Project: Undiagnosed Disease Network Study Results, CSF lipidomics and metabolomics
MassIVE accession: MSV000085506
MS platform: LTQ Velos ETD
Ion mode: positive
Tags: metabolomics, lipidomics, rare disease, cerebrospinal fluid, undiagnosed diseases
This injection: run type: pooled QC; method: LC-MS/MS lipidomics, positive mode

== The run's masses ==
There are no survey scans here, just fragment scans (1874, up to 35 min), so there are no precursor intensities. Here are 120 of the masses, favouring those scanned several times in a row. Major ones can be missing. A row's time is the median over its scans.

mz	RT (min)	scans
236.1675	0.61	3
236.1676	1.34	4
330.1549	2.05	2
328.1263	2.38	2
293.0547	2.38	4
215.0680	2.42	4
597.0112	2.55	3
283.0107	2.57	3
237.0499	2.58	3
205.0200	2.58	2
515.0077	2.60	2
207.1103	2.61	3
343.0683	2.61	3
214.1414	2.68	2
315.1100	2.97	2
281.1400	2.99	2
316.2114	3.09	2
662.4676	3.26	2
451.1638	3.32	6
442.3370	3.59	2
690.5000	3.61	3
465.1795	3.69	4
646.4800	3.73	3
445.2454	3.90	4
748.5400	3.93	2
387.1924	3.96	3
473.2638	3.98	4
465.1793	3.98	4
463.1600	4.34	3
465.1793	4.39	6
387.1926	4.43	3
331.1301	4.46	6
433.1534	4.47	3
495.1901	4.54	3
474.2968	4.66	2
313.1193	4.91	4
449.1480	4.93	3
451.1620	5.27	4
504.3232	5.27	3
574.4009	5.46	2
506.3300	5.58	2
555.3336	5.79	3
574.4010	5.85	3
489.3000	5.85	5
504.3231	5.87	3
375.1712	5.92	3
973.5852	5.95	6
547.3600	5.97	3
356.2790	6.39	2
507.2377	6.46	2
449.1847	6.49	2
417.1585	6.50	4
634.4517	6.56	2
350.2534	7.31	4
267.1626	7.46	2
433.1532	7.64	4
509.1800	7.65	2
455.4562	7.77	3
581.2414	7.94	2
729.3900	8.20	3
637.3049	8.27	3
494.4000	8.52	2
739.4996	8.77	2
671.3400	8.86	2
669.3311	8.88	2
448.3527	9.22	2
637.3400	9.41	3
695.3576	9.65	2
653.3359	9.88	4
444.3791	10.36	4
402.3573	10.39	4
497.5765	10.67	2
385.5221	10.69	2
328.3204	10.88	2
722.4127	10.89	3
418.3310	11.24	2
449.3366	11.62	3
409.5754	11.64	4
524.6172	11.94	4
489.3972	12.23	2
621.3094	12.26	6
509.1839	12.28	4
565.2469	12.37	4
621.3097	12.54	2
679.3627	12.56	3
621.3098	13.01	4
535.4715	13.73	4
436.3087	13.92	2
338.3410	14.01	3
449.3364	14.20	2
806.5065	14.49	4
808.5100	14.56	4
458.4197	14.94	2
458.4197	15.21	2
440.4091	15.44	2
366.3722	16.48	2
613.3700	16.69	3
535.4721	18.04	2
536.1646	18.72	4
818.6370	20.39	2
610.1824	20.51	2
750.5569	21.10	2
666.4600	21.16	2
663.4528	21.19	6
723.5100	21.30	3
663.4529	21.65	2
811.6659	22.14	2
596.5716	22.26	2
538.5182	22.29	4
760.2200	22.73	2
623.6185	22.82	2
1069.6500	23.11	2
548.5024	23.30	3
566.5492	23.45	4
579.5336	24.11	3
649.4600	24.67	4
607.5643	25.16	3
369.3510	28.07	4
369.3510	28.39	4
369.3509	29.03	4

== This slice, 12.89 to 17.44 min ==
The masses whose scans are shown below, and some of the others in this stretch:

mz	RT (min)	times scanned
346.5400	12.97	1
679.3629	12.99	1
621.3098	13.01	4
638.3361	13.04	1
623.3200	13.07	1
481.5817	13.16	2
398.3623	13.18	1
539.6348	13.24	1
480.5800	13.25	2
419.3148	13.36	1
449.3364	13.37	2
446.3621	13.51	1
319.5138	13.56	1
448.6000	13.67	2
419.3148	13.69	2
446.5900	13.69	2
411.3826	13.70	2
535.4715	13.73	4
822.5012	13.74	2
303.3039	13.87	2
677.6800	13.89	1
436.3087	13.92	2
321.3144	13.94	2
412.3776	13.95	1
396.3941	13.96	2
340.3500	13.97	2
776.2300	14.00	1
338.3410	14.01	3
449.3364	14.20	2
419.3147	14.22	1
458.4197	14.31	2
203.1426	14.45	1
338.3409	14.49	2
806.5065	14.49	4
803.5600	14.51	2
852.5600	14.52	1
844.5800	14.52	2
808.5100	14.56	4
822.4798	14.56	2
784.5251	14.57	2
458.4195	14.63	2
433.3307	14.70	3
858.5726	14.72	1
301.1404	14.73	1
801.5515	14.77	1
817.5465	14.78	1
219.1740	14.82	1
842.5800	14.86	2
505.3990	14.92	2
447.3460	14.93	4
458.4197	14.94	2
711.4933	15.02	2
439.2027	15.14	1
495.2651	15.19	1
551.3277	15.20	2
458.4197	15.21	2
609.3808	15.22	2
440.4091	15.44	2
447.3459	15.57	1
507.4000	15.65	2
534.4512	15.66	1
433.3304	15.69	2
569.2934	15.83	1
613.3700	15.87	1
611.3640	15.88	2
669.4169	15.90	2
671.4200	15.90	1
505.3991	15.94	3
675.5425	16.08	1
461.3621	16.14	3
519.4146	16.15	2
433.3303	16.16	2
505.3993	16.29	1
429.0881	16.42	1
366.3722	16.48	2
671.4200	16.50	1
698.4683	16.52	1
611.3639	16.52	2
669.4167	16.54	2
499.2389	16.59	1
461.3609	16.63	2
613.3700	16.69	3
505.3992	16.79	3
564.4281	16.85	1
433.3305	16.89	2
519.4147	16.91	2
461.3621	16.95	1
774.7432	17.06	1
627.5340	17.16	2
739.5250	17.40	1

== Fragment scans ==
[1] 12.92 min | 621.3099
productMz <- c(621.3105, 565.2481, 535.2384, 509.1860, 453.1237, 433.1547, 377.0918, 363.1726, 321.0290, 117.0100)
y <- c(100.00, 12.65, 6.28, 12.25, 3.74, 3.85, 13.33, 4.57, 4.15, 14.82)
C33H51O7P2+; most likely C33H50O7P2 as [M+H]+. No structure assigned. A better scan would help confirm this. (p = 0.77).
Structure candidates for C33H50O7P2 [M+H]+, most likely first: CC(C)(C)c1ccc(OP2OCC3(CO2)COP(=O)(Oc2ccc(C(C)(C)C)cc2C(C)(C)C)OC3)c(C(C)(C)C)c1 26%; CC(C)(C)c1ccc(OP2(=O)OCC3(CO2)COP(=O)(c2ccc(C(C)(C)C)cc2C(C)(C)C)OC3)c(C(C)(C)C)c1 (in silico) 3%; none of these 71%

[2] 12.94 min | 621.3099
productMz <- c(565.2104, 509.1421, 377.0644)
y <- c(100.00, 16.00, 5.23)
Best ion formula, uncertain: C33H51O7P2+. A better scan would help confirm this. Some main peaks are unassigned, so the spectrum may be mixed.

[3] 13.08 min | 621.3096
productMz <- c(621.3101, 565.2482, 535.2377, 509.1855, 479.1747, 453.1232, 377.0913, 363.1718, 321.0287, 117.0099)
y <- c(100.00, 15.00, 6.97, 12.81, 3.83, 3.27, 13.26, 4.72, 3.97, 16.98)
C33H51O7P2+; most likely C33H50O7P2 as [M+H]+. No structure assigned. A better scan would help confirm this. (p = 0.88).
Structure candidates for C33H50O7P2 [M+H]+, most likely first: CC(C)(C)c1ccc(OP2OCC3(CO2)COP(=O)(Oc2ccc(C(C)(C)C)cc2C(C)(C)C)OC3)c(C(C)(C)C)c1 29%; CC(C)(C)c1ccc(OP2(=O)OCC3(CO2)COP(=O)(c2ccc(C(C)(C)C)cc2C(C)(C)C)OC3)c(C(C)(C)C)c1 (in silico) 3%; none of these 68%

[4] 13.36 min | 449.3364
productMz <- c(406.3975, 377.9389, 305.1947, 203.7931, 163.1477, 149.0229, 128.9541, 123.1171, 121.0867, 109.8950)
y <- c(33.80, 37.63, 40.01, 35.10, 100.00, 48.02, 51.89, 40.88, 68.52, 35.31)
Best ion formula, uncertain: C26H45N2O4+. A better scan would help confirm this.

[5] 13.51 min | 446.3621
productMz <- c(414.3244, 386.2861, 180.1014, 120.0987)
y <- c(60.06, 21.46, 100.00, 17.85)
Best ion formula, uncertain: C28H48NO3+. (p = 0.69).
Structure candidates for C28H47NO3 [M+H]+, most likely first: 2-(octadecanoylamino)-4-phenylbutanoic acid, CCCCCCCCCCCCCCCCCC(=O)NC(CCc1ccccc1)C(=O)O 20%; none of these 80%

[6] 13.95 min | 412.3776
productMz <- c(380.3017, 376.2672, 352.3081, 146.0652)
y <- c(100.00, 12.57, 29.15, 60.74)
The ion is C25H50NO3+. A better scan would help confirm this. Some main peaks are unassigned, so the spectrum may be mixed.

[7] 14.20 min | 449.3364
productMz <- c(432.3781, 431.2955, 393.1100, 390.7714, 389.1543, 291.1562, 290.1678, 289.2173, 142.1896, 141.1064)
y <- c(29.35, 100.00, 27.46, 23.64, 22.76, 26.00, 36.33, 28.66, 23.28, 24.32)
Best ion formula, uncertain: C26H45N2O4+. A better scan would help confirm this. Some main peaks are unassigned, so the spectrum may be mixed.

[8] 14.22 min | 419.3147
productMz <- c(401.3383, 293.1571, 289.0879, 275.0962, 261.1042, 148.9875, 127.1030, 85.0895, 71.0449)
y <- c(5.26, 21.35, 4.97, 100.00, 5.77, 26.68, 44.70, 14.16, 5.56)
Best ion formula, uncertain: C26H43O4+. A better scan would help confirm this. Some main peaks are unassigned, so the spectrum may be mixed.

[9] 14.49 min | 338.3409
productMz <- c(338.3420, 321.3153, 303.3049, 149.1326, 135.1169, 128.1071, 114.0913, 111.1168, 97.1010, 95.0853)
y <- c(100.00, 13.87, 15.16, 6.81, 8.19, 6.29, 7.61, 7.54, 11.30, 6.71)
Fragments: 321.3153 C22H41O+, 303.3049 C22H39+, 135.1169 C10H15+, 114.0913 C6H12NO+, 111.1168 C8H15+, 97.1010 C7H13+. A weak lead: FA 22:1 amide, C22H43NO, [M+H]+. (p = 0.60)

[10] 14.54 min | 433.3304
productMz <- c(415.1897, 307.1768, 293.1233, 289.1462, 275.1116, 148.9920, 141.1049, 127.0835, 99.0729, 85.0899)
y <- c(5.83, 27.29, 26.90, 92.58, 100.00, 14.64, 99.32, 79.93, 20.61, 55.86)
Best ion formula, uncertain: C27H45O4+. A better scan would help confirm this. Some main peaks are unassigned, so the spectrum may be mixed.

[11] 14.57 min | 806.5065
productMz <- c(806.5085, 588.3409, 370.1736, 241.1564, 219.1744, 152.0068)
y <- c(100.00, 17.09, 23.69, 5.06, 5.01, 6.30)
Assigned ions: 219.1744 C15H23O+, 152.0068 C3H3N3NaO3+. Tentatively CC(C)Cc1cc(Cn2c(=O)n(Cc3cc(CC(C)C)c(O)c(C(C)(C)C)c3)c(=O)n(Cc3cc(CC(C)C)c(O)c(C(C)(C)C)c3)c2=O)cc(C(C)(C)C)c1O or a related isomer (C48H69N3O6, [M+Na]+). (p = 0.51) Class: Benzene and substituted derivatives.

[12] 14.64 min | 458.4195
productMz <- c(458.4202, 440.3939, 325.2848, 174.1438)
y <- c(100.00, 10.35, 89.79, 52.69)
The ion is C27H56NO4+. A better scan would help confirm this. Some main peaks are unassigned, so the spectrum may be mixed.

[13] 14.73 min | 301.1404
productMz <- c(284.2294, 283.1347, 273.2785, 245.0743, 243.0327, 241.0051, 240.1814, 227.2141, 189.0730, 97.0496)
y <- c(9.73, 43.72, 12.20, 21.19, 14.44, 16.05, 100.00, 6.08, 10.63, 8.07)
The ion is C16H22NaO4+. Another ion of the same compound would help confirm this.

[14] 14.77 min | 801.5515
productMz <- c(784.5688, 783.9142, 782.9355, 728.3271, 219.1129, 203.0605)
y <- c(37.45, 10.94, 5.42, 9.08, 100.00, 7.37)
Best ion formula, uncertain: C48H73N4O6+. Another ion of the same compound would help confirm this. (p = 0.73)

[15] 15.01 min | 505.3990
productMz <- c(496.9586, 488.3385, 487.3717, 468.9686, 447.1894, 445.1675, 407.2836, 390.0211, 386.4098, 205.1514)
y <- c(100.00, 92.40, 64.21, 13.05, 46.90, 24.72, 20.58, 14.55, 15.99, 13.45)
Best ion formula, uncertain: C30H53N2O4+. A better scan would help confirm this. Some main peaks are unassigned, so the spectrum may be mixed.

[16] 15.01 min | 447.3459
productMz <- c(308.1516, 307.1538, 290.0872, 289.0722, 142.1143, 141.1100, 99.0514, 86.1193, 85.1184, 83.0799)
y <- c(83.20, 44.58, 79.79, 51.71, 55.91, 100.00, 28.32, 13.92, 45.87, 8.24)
Best ion formula, uncertain: C28H47O4+. A better scan would help confirm this. Some main peaks are unassigned, so the spectrum may be mixed.

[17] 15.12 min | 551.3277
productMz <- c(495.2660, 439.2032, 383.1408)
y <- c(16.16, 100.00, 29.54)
Fragments: 495.2660 C30H40O4P+, 439.2032 C26H32O4P+, 383.1408 C22H24O4P+. Tentatively bis(2,4-ditert-butylphenyl) phenyl phosphate, CC(C)(C)c1ccc(OP(=O)(Oc2ccccc2)Oc2ccc(C(C)(C)C)cc2C(C)(C)C)c(C(C)(C)C)c1 (C34H47O4P, [M+H]+). (p = 0.55).
Structure candidates for C34H47O4P [M+H]+, most likely first: bis(2,4-ditert-butylphenyl) phenyl phosphate, CC(C)(C)c1ccc(OP(=O)(Oc2ccccc2)Oc2ccc(C(C)(C)C)cc2C(C)(C)C)c(C(C)(C)C)c1 55%; none of these 45%

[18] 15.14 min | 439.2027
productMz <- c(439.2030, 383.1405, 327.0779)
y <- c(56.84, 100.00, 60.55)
Assigned product ions: 383.1405 C22H24O4P+, 327.0779 C18H16O4P+. C26H32O4P+; most likely C26H31O4P as [M+H]+. No structure assigned. (p = 0.78)

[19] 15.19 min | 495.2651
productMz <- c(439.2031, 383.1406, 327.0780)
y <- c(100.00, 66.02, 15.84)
Fragments: 439.2031 C26H32O4P+, 383.1406 C22H24O4P+, 327.0780 C18H16O4P+. Tentatively tris(4-tert-butylphenyl) phosphate, CC(C)(C)c1ccc(OP(=O)(Oc2ccc(C(C)(C)C)cc2)Oc2ccc(C(C)(C)C)cc2)cc1 (C30H39O4P, [M+H]+). (p = 0.53).
Structure candidates for C30H39O4P [M+H]+, most likely first: tris(4-tert-butylphenyl) phosphate, CC(C)(C)c1ccc(OP(=O)(Oc2ccc(C(C)(C)C)cc2)Oc2ccc(C(C)(C)C)cc2)cc1 53%; Tris(tert-butylphenyl) phosphate, CC(C)(C)c1ccccc1OP(=O)(Oc1ccccc1C(C)(C)C)Oc1ccccc1C(C)(C)C 9%; tris[4-(2-methylpropyl)phenyl] phosphate, CC(C)Cc1ccc(OP(=O)(Oc2ccc(CC(C)C)cc2)Oc2ccc(CC(C)C)cc2)cc1 6%; none of these 32%

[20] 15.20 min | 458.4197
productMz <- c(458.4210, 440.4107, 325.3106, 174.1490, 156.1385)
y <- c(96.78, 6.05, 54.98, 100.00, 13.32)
Best ion formula, uncertain: C27H56NO4+. A better scan would help confirm this. (p = 0.78)

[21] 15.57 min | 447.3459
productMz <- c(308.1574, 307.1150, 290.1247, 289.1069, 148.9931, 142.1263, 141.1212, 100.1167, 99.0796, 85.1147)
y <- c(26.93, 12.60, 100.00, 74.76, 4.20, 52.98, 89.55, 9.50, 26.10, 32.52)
Best ion formula, uncertain: C28H47O4+. A better scan would help confirm this. Some main peaks are unassigned, so the spectrum may be mixed.

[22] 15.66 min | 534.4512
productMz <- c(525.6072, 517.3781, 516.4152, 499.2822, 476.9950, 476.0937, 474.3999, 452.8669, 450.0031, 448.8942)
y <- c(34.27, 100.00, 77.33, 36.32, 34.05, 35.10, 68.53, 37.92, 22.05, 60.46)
Best ion formula, uncertain: C33H60NO4+. Some main peaks are unassigned, so the spectrum may be mixed.

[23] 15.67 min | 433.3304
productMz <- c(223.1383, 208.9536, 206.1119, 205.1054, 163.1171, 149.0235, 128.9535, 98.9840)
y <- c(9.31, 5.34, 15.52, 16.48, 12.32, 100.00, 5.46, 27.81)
Best ion formula, uncertain: C27H45O4+. (p = 0.66).
Structure candidates for C27H44O4 [M+H]+, most likely first: 2-O-decyl 1-O-nonyl benzene-1,2-dicarboxylate, CCCCCCCCCCOC(=O)c1ccccc1C(=O)OCCCCCCCCC 10%; none of these 90%

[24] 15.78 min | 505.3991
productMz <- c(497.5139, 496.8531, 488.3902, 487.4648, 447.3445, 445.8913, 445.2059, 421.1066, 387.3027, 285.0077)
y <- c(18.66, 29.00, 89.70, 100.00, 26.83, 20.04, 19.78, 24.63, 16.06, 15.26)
Best ion formula, uncertain: C30H53N2O4+. A better scan would help confirm this. Some main peaks are unassigned, so the spectrum may be mixed.

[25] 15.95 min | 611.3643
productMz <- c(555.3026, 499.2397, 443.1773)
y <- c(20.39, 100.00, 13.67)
Assigned ions: 555.3026 C36H44O3P+, 499.2397 C32H36O3P+. Best ion formula, uncertain: C40H52O3P+. (p = 0.66).
Structure candidates for C40H51O3P [M+H]+, most likely first: CC(C)(C)c1ccc(OP(Oc2ccc(-c3ccccc3)cc2)Oc2ccc(C(C)(C)C)cc2C(C)(C)C)c(C(C)(C)C)c1 (in silico) 10%; none of these 90%

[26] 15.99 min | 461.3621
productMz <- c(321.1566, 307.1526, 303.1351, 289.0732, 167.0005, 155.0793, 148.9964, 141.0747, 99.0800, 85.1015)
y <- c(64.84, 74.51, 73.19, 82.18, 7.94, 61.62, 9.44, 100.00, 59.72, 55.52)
The ion is C29H49O4+. A better scan would help confirm this. Some main peaks are unassigned, so the spectrum may be mixed.

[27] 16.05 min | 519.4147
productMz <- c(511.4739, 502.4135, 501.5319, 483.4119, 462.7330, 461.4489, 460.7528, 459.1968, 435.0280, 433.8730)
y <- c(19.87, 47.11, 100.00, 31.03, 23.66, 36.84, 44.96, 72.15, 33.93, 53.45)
Best ion formula, uncertain: C31H55N2O4+. A better scan would help confirm this. Some main peaks are unassigned, so the spectrum may be mixed.

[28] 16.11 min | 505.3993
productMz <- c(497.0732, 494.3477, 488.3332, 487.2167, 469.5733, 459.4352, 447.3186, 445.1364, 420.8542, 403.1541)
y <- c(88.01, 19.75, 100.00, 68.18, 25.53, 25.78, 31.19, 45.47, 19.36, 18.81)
Best ion formula, uncertain: C30H53N2O4+. A better scan would help confirm this. Some main peaks are unassigned, so the spectrum may be mixed.

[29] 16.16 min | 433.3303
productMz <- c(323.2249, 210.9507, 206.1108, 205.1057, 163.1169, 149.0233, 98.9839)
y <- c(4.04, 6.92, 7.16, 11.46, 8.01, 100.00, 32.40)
Assigned product ions: 323.2249 C19H31O4+, 149.0233 C8H5O3+. Best ion formula, uncertain: C27H45O4+. (p = 0.66). Class: Benzene and substituted derivatives.
Structure candidates for C27H44O4 [M+H]+, most likely first: 2-O-decyl 1-O-nonyl benzene-1,2-dicarboxylate, CCCCCCCCCCOC(=O)c1ccccc1C(=O)OCCCCCCCCC 10%; none of these 90%

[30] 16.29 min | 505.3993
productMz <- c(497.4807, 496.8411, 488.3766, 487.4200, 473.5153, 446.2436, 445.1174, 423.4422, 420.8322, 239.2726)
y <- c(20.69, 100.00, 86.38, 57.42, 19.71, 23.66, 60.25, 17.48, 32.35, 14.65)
Best ion formula, uncertain: C30H53N2O4+. A better scan would help confirm this. Some main peaks are unassigned, so the spectrum may be mixed.

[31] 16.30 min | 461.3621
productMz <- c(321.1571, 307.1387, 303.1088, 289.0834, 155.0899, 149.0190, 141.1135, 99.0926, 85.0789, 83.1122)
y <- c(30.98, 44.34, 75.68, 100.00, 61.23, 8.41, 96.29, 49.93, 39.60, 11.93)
Best ion formula, uncertain: C29H49O4+. A better scan would help confirm this. Some main peaks are unassigned, so the spectrum may be mixed.

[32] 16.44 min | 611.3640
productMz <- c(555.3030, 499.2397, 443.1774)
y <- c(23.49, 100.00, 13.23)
Assigned ions: 555.3030 C36H44O3P+, 499.2397 C32H36O3P+, 443.1774 C28H28O3P+. Best ion formula, uncertain: C40H52O3P+. (p = 0.66).
Structure candidates for C40H51O3P [M+H]+, most likely first: CC(C)(C)c1ccc(OP(Oc2ccc(-c3ccccc3)cc2)Oc2ccc(C(C)(C)C)cc2C(C)(C)C)c(C(C)(C)C)c1 (in silico) 10%; none of these 90%

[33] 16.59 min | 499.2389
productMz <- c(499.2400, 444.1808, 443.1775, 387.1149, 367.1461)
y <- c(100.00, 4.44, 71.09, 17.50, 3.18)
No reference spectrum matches. Ranked ion formulas (unconfirmed): C34H31N2O2+ 0.10. Precursor loses C4H8 to 443.1775.

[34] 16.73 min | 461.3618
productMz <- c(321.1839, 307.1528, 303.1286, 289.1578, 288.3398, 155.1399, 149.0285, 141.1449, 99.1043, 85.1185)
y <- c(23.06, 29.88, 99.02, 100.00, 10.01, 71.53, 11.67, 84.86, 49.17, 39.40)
The ion is C29H49O4+. A better scan would help confirm this. Some main peaks are unassigned, so the spectrum may be mixed.

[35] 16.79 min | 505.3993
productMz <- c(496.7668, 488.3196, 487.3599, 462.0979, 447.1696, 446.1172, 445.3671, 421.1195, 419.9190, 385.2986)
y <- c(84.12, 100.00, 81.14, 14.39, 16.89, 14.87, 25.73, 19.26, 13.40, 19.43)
Best ion formula, uncertain: C30H53N2O4+. A better scan would help confirm this. Some main peaks are unassigned, so the spectrum may be mixed.

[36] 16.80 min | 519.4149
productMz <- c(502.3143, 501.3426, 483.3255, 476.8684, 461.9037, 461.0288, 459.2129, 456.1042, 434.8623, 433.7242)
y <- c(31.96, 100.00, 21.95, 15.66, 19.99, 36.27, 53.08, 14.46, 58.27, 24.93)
Best ion formula, uncertain: C31H55N2O4+. A better scan would help confirm this. Some main peaks are unassigned, so the spectrum may be mixed.

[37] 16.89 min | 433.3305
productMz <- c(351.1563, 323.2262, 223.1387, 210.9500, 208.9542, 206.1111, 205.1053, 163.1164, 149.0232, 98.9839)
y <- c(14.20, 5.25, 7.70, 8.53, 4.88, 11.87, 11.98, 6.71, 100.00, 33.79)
Best ion formula, uncertain: C27H45O4+. (p = 0.66). Class: Benzene and substituted derivatives.
Structure candidates for C27H44O4 [M+H]+, most likely first: 2-O-decyl 1-O-nonyl benzene-1,2-dicarboxylate, CCCCCCCCCCOC(=O)c1ccccc1C(=O)OCCCCCCCCC 10%; none of these 90%

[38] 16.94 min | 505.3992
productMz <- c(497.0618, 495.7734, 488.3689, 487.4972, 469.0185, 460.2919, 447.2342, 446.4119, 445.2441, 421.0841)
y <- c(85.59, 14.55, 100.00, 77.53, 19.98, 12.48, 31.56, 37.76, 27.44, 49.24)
Best ion formula, uncertain: C30H53N2O4+. A better scan would help confirm this.

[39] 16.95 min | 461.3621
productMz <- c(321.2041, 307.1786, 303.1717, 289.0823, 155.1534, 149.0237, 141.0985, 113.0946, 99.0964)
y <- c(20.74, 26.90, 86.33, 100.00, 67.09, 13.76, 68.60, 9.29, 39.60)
Best ion formula, uncertain: C29H49O4+. A better scan would help confirm this. Some main peaks are unassigned, so the spectrum may be mixed.

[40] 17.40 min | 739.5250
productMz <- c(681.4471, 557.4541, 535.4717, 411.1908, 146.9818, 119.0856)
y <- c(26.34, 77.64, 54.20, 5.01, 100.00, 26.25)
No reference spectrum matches. Ranked ion formulas (unconfirmed): C40H77NaO8P+ 0.10. By mass alone: 119.0856 C9H11+.

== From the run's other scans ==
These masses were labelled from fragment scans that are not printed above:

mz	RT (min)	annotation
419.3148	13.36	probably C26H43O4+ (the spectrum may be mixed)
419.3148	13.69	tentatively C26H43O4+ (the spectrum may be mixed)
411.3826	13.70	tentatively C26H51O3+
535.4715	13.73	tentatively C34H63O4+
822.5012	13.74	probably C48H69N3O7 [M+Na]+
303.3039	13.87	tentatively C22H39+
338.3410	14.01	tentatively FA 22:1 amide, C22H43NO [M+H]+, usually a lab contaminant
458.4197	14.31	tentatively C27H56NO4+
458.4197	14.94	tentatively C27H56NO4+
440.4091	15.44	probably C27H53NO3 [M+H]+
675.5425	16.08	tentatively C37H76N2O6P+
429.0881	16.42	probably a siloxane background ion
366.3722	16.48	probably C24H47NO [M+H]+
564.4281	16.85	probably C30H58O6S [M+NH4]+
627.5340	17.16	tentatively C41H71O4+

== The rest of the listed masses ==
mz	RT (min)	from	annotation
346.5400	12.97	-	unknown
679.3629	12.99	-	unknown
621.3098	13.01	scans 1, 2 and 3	probably C33H50O7P2 [M+H]+
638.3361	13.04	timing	probably [M+NH4]+ of the molecule that gives 621.3098 (C33H50O7P2)
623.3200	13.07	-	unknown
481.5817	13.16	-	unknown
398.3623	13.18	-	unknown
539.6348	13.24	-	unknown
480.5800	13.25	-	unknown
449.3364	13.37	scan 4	tentatively C26H45N2O4+
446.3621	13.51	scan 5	tentatively C28H48NO3+
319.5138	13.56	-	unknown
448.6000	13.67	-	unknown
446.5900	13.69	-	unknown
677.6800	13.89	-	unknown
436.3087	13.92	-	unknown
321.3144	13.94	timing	probably [M+H-NH3]+ of the molecule that gives 338.3410 (tentatively FA 22:1 amide), usually a lab contaminant
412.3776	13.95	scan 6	probably C25H50NO3+ (the spectrum may be mixed)
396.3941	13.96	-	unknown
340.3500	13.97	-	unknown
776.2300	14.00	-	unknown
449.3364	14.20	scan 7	tentatively C26H45N2O4+ (the spectrum may be mixed)
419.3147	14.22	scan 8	tentatively C26H43O4+ (the spectrum may be mixed)
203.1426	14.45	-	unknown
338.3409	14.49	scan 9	tentatively FA 22:1 amide, C22H43NO [M+H]+, usually a lab contaminant
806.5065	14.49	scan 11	tentatively CC(C)Cc1cc(Cn2c(=O)n(Cc3cc(CC(C)C)c(O)c(C(C)(C)C)c3)c(=O)n(Cc3cc(CC(C)C)c(O)c(C(C)(C)C)c3)c2=O)cc(C(C)(C)C)c1O or an isomer, C48H69N3O6 [M+Na]+, usually a lab contaminant
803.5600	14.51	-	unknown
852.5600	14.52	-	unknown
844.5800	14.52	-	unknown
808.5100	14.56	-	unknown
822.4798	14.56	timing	probably [M+K]+ of the molecule that gives 806.5065 (C48H69N3O6), usually a lab contaminant
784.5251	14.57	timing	probably [M+H]+ of the molecule that gives 806.5065 (C48H69N3O6), usually a lab contaminant
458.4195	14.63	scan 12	probably C27H56NO4+ (the spectrum may be mixed)
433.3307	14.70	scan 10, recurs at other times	tentatively C27H45O4+ (the spectrum may be mixed) (perhaps background, or a peak's tail)
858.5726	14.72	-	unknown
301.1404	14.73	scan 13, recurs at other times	probably C16H22NaO4+ (perhaps background, or a peak's tail)
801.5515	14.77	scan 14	tentatively C48H73N4O6+
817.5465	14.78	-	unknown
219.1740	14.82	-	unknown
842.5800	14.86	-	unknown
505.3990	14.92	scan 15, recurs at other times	tentatively C30H53N2O4+ (the spectrum may be mixed) (perhaps background, or a peak's tail)
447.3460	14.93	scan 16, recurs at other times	tentatively C28H47O4+ (the spectrum may be mixed) (perhaps background, or a peak's tail)
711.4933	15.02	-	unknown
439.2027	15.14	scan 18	probably C26H31O4P [M+H]+
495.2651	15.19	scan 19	tentatively tris(4-tert-butylphenyl) phosphate, C30H39O4P [M+H]+, usually a lab contaminant
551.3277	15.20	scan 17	tentatively bis(2,4-ditert-butylphenyl) phenyl phosphate, C34H47O4P [M+H]+, usually a lab contaminant
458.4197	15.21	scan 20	tentatively C27H56NO4+
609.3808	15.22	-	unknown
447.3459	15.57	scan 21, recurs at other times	tentatively C28H47O4+ (the spectrum may be mixed) (perhaps background, or a peak's tail)
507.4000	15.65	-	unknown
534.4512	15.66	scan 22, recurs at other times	tentatively C33H60NO4+ (the spectrum may be mixed) (perhaps background, or a peak's tail)
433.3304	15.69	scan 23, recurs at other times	tentatively C27H45O4+ (perhaps background, or a peak's tail)
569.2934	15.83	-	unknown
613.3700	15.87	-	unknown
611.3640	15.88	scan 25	tentatively C40H52O3P+
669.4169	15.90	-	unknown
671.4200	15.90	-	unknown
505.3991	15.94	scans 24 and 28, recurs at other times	tentatively C30H53N2O4+ (the spectrum may be mixed) (perhaps background, or a peak's tail)
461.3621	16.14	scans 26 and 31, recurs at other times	probably C29H49O4+ (the spectrum may be mixed) (perhaps background, or a peak's tail)
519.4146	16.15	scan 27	tentatively C31H55N2O4+ (the spectrum may be mixed)
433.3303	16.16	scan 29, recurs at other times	tentatively C27H45O4+ (perhaps background, or a peak's tail)
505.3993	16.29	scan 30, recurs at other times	tentatively C30H53N2O4+ (the spectrum may be mixed) (perhaps background, or a peak's tail)
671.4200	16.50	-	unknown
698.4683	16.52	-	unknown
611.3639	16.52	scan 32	tentatively C40H52O3P+
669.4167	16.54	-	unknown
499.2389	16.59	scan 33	unknown
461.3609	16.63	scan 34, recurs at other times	probably C29H49O4+ (the spectrum may be mixed) (perhaps background, or a peak's tail)
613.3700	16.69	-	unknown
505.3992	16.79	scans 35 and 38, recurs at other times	tentatively C30H53N2O4+ (the spectrum may be mixed) (perhaps background, or a peak's tail)
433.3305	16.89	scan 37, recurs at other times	tentatively C27H45O4+ (perhaps background, or a peak's tail)
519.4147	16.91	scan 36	tentatively C31H55N2O4+ (the spectrum may be mixed)
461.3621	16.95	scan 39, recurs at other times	tentatively C29H49O4+ (the spectrum may be mixed) (perhaps background, or a peak's tail)
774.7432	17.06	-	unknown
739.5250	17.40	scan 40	unknown

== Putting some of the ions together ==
- At 13.01 min, 2 masses probably come from one molecule, C33H50O7P2: 621.3098 [M+H]+ and 638.3361 [M+NH4]+.
- At 14.01 min, 2 masses probably come from one molecule, tentatively FA 22:1 amide (C22H43NO), usually a lab contaminant: 338.3410 [M+H]+ and 321.3144 [M+H-NH3]+.
- At 14.49 min, 3 masses probably come from one molecule, tentatively CC(C)Cc1cc(Cn2c(=O)n(Cc3cc(CC(C)C)c(O)c(C(C)(C)C)c3)c(=O)n(Cc3cc(CC(C)C)c(O)c(C(C)(C)C)c3)c2=O)cc(C(C)(C)C)c1O or an isomer (C48H69N3O6), usually a lab contaminant: 806.5065 [M+Na]+, 784.5251 [M+H]+ and 822.4798 [M+K]+.